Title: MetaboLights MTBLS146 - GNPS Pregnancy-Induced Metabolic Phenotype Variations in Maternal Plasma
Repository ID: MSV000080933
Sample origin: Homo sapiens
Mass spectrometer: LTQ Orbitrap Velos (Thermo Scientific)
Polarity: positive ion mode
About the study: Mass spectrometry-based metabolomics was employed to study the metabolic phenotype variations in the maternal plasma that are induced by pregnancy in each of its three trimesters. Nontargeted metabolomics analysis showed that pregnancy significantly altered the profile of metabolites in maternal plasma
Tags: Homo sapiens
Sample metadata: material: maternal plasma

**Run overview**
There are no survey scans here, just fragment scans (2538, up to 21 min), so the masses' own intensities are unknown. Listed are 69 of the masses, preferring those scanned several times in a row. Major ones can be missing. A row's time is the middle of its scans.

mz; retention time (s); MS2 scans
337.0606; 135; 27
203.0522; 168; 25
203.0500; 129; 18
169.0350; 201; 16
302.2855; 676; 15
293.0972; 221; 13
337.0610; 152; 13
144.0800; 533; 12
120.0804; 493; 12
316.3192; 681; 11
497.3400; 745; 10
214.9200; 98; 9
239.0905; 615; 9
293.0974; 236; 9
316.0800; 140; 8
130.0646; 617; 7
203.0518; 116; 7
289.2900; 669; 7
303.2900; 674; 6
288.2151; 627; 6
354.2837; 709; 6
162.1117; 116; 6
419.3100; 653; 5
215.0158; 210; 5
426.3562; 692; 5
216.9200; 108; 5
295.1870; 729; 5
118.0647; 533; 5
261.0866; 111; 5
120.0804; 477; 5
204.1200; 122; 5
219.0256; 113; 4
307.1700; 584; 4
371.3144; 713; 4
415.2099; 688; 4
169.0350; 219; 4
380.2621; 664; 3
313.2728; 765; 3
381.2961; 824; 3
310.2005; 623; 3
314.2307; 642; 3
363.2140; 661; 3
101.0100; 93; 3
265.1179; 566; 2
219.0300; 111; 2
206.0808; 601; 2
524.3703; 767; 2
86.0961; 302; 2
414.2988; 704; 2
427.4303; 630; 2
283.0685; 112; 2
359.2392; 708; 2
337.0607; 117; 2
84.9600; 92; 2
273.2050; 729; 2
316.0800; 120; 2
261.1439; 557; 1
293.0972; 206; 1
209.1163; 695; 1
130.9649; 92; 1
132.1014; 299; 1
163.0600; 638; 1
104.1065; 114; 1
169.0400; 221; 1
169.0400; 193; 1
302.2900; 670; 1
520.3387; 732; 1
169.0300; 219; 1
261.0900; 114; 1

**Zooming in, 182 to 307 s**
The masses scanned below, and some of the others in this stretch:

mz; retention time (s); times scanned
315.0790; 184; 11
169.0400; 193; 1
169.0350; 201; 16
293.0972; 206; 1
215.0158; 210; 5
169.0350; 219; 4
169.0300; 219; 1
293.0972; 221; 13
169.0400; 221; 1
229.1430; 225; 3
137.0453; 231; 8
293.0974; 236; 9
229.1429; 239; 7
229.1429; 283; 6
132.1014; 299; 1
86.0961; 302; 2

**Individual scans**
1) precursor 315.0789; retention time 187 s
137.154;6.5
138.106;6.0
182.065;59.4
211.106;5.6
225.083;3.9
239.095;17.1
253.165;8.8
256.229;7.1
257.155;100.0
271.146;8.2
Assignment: Best ion formula, uncertain: C10H16N2NaO8+. A better scan would help confirm this. Much of the strong signal is not assigned to this ion.

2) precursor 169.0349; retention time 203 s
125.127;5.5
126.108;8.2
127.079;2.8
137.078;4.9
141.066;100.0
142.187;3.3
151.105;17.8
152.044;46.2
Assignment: Best ion formula, uncertain: C5H5N4O3+. A better scan would help confirm this. Much of the strong signal is not assigned to this ion.

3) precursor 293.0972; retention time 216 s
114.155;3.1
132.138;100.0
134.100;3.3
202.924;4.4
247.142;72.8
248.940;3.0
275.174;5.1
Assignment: Best ion formula, uncertain: C10H17N2O8+. This ion alone may not settle the call. Much of the strong signal is not assigned to this ion.

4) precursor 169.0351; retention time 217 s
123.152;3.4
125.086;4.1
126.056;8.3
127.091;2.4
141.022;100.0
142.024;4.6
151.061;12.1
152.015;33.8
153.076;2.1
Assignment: Ion formula C5H5N4O3+; adduct and structure open. A better scan would help confirm this. Much of the strong signal is not assigned to this ion.

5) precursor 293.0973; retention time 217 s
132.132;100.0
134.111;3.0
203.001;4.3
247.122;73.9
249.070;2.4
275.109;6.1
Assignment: Best ion formula, uncertain: C10H17N2O8+. This ion alone may not settle the call. Much of the strong signal is not assigned to this ion.

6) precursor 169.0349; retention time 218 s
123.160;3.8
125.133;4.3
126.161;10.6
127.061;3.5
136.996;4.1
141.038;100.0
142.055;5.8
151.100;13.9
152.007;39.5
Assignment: Best ion formula, uncertain: C5H5N4O3+. A better scan would help confirm this.

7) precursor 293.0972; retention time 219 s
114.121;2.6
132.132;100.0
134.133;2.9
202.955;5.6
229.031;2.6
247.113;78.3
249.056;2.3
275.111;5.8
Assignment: Reads as metal adduct ion. A better scan would help confirm this. (p = 0.79)

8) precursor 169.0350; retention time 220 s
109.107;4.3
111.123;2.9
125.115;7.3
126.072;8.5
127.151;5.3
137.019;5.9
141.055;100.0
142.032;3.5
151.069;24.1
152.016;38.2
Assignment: Best ion formula, uncertain: C5H5N4O3+. A better scan would help confirm this. Much of the strong signal is not assigned to this ion.

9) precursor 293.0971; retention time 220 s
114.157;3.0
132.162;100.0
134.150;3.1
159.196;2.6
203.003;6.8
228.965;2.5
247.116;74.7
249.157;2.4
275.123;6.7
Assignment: Best ion formula, uncertain: C10H17N2O8+. This ion alone may not settle the call. Much of the strong signal is not assigned to this ion.

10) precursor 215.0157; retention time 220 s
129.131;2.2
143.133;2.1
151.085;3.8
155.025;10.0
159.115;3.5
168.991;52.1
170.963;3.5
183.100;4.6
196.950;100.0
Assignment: Ion formula C6H8NaO7+; adduct and structure open. A better scan would help confirm this. Much of the strong signal is not assigned to this ion.

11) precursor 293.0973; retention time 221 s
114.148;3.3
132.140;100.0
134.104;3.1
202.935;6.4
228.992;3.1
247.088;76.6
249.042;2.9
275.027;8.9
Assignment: Best ion formula, uncertain: C10H17N2O8+. This ion alone may not settle the call. Much of the strong signal is not assigned to this ion.

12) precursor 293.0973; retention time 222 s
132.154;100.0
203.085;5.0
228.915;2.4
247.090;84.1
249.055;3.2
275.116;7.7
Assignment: Best ion formula, uncertain: C10H17N2O8+. This ion alone may not settle the call. Much of the strong signal is not assigned to this ion.

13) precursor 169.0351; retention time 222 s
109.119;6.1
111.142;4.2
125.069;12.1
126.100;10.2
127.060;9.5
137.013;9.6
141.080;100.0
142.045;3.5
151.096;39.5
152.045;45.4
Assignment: Ion formula C5H5N4O3+; adduct and structure open. A better scan would help confirm this. Much of the strong signal is not assigned to this ion.

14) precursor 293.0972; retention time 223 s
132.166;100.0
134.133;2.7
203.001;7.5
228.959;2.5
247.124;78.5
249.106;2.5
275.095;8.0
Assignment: Reads as metal adduct ion. A better scan would help confirm this. (p = 0.79)

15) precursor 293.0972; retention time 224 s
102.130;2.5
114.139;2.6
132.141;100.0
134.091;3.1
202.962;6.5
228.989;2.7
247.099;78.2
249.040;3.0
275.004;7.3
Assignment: Best ion formula, uncertain: C10H17N2O8+. This ion alone may not settle the call. Much of the strong signal is not assigned to this ion.

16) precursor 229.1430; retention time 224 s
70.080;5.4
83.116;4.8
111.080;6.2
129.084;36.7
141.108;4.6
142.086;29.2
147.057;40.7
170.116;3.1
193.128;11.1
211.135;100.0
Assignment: C12H21O4+; most likely C12H20O4 as [M+H]+. No structure assigned. Much of the strong signal is not assigned to this ion.

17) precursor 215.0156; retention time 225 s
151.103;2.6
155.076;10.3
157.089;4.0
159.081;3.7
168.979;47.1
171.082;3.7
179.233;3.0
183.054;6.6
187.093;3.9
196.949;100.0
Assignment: Ion formula C6H8NaO7+; adduct and structure open. A better scan would help confirm this. Much of the strong signal is not assigned to this ion.

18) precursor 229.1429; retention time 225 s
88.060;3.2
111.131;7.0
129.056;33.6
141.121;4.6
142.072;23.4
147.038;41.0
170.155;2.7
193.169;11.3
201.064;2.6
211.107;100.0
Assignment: Best ion formula, uncertain: C12H21O4+. A better scan would help confirm this. Much of the strong signal is not assigned to this ion.

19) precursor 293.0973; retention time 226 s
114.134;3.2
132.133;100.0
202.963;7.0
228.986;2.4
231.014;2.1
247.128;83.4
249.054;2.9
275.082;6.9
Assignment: Best ion formula, uncertain: C10H17N2O8+. This ion alone may not settle the call. Much of the strong signal is not assigned to this ion.

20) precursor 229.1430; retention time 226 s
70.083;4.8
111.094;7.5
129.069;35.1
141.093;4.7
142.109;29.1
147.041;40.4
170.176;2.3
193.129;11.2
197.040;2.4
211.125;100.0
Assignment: Best ion formula, uncertain: C12H21O4+. A better scan would help confirm this. Much of the strong signal is not assigned to this ion.

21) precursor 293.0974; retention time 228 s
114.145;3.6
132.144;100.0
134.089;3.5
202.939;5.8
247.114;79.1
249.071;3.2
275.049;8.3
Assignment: Reads as metal adduct ion. A better scan would help confirm this. (p = 0.81)

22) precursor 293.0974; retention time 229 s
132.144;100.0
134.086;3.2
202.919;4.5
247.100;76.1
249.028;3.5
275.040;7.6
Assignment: Best ion formula, uncertain: C10H17N2O8+. This ion alone may not settle the call. Much of the strong signal is not assigned to this ion.

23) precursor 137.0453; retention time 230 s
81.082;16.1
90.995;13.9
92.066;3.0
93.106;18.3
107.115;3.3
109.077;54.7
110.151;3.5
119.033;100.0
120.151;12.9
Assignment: Best ion formula, uncertain: C4H9O5+. A better scan would help confirm this. Much of the strong signal is not assigned to this ion.

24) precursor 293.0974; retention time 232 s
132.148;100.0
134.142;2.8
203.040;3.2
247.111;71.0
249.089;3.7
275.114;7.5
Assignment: Reads as metal adduct ion. A better scan would help confirm this. (p = 0.81)

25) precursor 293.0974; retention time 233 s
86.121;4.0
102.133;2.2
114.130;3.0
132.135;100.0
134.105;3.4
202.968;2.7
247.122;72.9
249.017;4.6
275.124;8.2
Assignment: Best ion formula, uncertain: C10H17N2O8+. This ion alone may not settle the call. Much of the strong signal is not assigned to this ion.

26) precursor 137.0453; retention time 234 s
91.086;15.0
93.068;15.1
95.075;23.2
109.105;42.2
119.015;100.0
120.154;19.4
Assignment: Best ion formula, uncertain: C4H9O5+. A better scan would help confirm this. Much of the strong signal is not assigned to this ion.

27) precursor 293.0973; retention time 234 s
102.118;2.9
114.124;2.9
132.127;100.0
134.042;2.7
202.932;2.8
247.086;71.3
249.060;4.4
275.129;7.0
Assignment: Best ion formula, uncertain: C10H17N2O8+. This ion alone may not settle the call.

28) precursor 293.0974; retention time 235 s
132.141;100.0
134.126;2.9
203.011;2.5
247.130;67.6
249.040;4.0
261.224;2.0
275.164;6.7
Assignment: Best ion formula, uncertain: C10H17N2O8+. This ion alone may not settle the call. Much of the strong signal is not assigned to this ion.

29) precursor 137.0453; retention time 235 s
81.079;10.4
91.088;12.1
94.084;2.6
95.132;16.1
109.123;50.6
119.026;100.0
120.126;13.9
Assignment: Best ion formula, uncertain: C5H5N4O+. A better scan would help confirm this. Much of the strong signal is not assigned to this ion.

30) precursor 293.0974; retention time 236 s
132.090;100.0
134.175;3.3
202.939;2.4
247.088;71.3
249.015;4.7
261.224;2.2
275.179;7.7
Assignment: Tentatively EDTA, O=C(O)CN(CCN(CC(=O)O)CC(=O)O)CC(=O)O (C10H16N2O8, [M+H]+). This ion alone may not settle the call. (p = 0.67)

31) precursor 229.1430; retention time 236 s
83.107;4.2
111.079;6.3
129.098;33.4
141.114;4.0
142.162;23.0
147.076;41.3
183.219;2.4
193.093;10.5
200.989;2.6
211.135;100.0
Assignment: Best ion formula, uncertain: C12H21O4+. A better scan would help confirm this. Much of the strong signal is not assigned to this ion.

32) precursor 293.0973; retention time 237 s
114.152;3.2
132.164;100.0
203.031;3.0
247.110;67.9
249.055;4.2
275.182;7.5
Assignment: Reads as metal adduct ion. (p = 0.81)

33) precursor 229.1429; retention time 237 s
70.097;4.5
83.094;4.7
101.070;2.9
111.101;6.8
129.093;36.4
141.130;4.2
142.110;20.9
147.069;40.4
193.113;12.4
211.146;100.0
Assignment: Ion formula C12H21O4+; adduct and structure open. A better scan would help confirm this. Much of the strong signal is not assigned to this ion.

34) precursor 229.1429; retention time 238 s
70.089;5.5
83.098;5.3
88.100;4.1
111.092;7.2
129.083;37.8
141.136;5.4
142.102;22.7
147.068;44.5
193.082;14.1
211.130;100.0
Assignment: Best ion formula, uncertain: C12H21O4+. A better scan would help confirm this. Much of the strong signal is not assigned to this ion.

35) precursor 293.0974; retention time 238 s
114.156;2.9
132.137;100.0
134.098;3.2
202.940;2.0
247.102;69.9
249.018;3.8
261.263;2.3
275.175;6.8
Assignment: Best ion formula, uncertain: C10H17N2O8+. This ion alone may not settle the call. Much of the strong signal is not assigned to this ion.

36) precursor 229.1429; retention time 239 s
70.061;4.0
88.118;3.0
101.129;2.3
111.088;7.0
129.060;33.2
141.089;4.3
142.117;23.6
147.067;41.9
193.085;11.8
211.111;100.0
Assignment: Ion formula C12H21O4+; adduct and structure open. A better scan would help confirm this. Much of the strong signal is not assigned to this ion.

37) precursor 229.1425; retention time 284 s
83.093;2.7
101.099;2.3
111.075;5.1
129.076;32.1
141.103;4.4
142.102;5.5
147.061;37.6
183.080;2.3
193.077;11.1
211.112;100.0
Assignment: Ion formula C12H21O4+; adduct and structure open. A better scan would help confirm this. Much of the strong signal is not assigned to this ion.

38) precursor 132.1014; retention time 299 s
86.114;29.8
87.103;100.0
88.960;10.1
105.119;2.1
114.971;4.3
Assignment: Best ion formula, uncertain: C6H14NO2+. (p = 0.66)

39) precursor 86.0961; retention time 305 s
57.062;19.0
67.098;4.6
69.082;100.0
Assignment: Ion formula C5H12N+; adduct and structure open. A better scan would help confirm this. Much of the strong signal is not assigned to this ion.

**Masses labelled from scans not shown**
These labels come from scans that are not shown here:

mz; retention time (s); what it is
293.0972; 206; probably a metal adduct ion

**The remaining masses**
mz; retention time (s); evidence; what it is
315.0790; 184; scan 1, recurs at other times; tentatively C10H16N2NaO8+ (the spectrum may be mixed) (perhaps background, or a peak's tail)
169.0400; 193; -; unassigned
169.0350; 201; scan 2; tentatively C5H5N4O3+ (the spectrum may be mixed)
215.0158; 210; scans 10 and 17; probably C6H8NaO7+ (the spectrum may be mixed)
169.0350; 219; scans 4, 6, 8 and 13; probably C5H5N4O3+ (the spectrum may be mixed)
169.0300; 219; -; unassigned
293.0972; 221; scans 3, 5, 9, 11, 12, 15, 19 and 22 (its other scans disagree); tentatively C10H17N2O8+ (the spectrum may be mixed)
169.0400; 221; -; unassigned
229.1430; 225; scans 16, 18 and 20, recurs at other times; probably C12H20O4 [M+H]+ (the spectrum may be mixed) (perhaps background, or a peak's tail)
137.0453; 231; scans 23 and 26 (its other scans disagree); tentatively C4H9O5+ (the spectrum may be mixed)
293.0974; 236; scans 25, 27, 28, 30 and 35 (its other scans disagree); tentatively EDTA, C10H16N2O8 [M+H]+, usually a lab contaminant
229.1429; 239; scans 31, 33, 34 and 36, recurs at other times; tentatively C12H21O4+ (the spectrum may be mixed) (perhaps background, or a peak's tail)
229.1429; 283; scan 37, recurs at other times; probably C12H21O4+ (the spectrum may be mixed) (perhaps background, or a peak's tail)
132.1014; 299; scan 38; tentatively C6H14NO2+
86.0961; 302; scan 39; probably C5H12N+ (the spectrum may be mixed)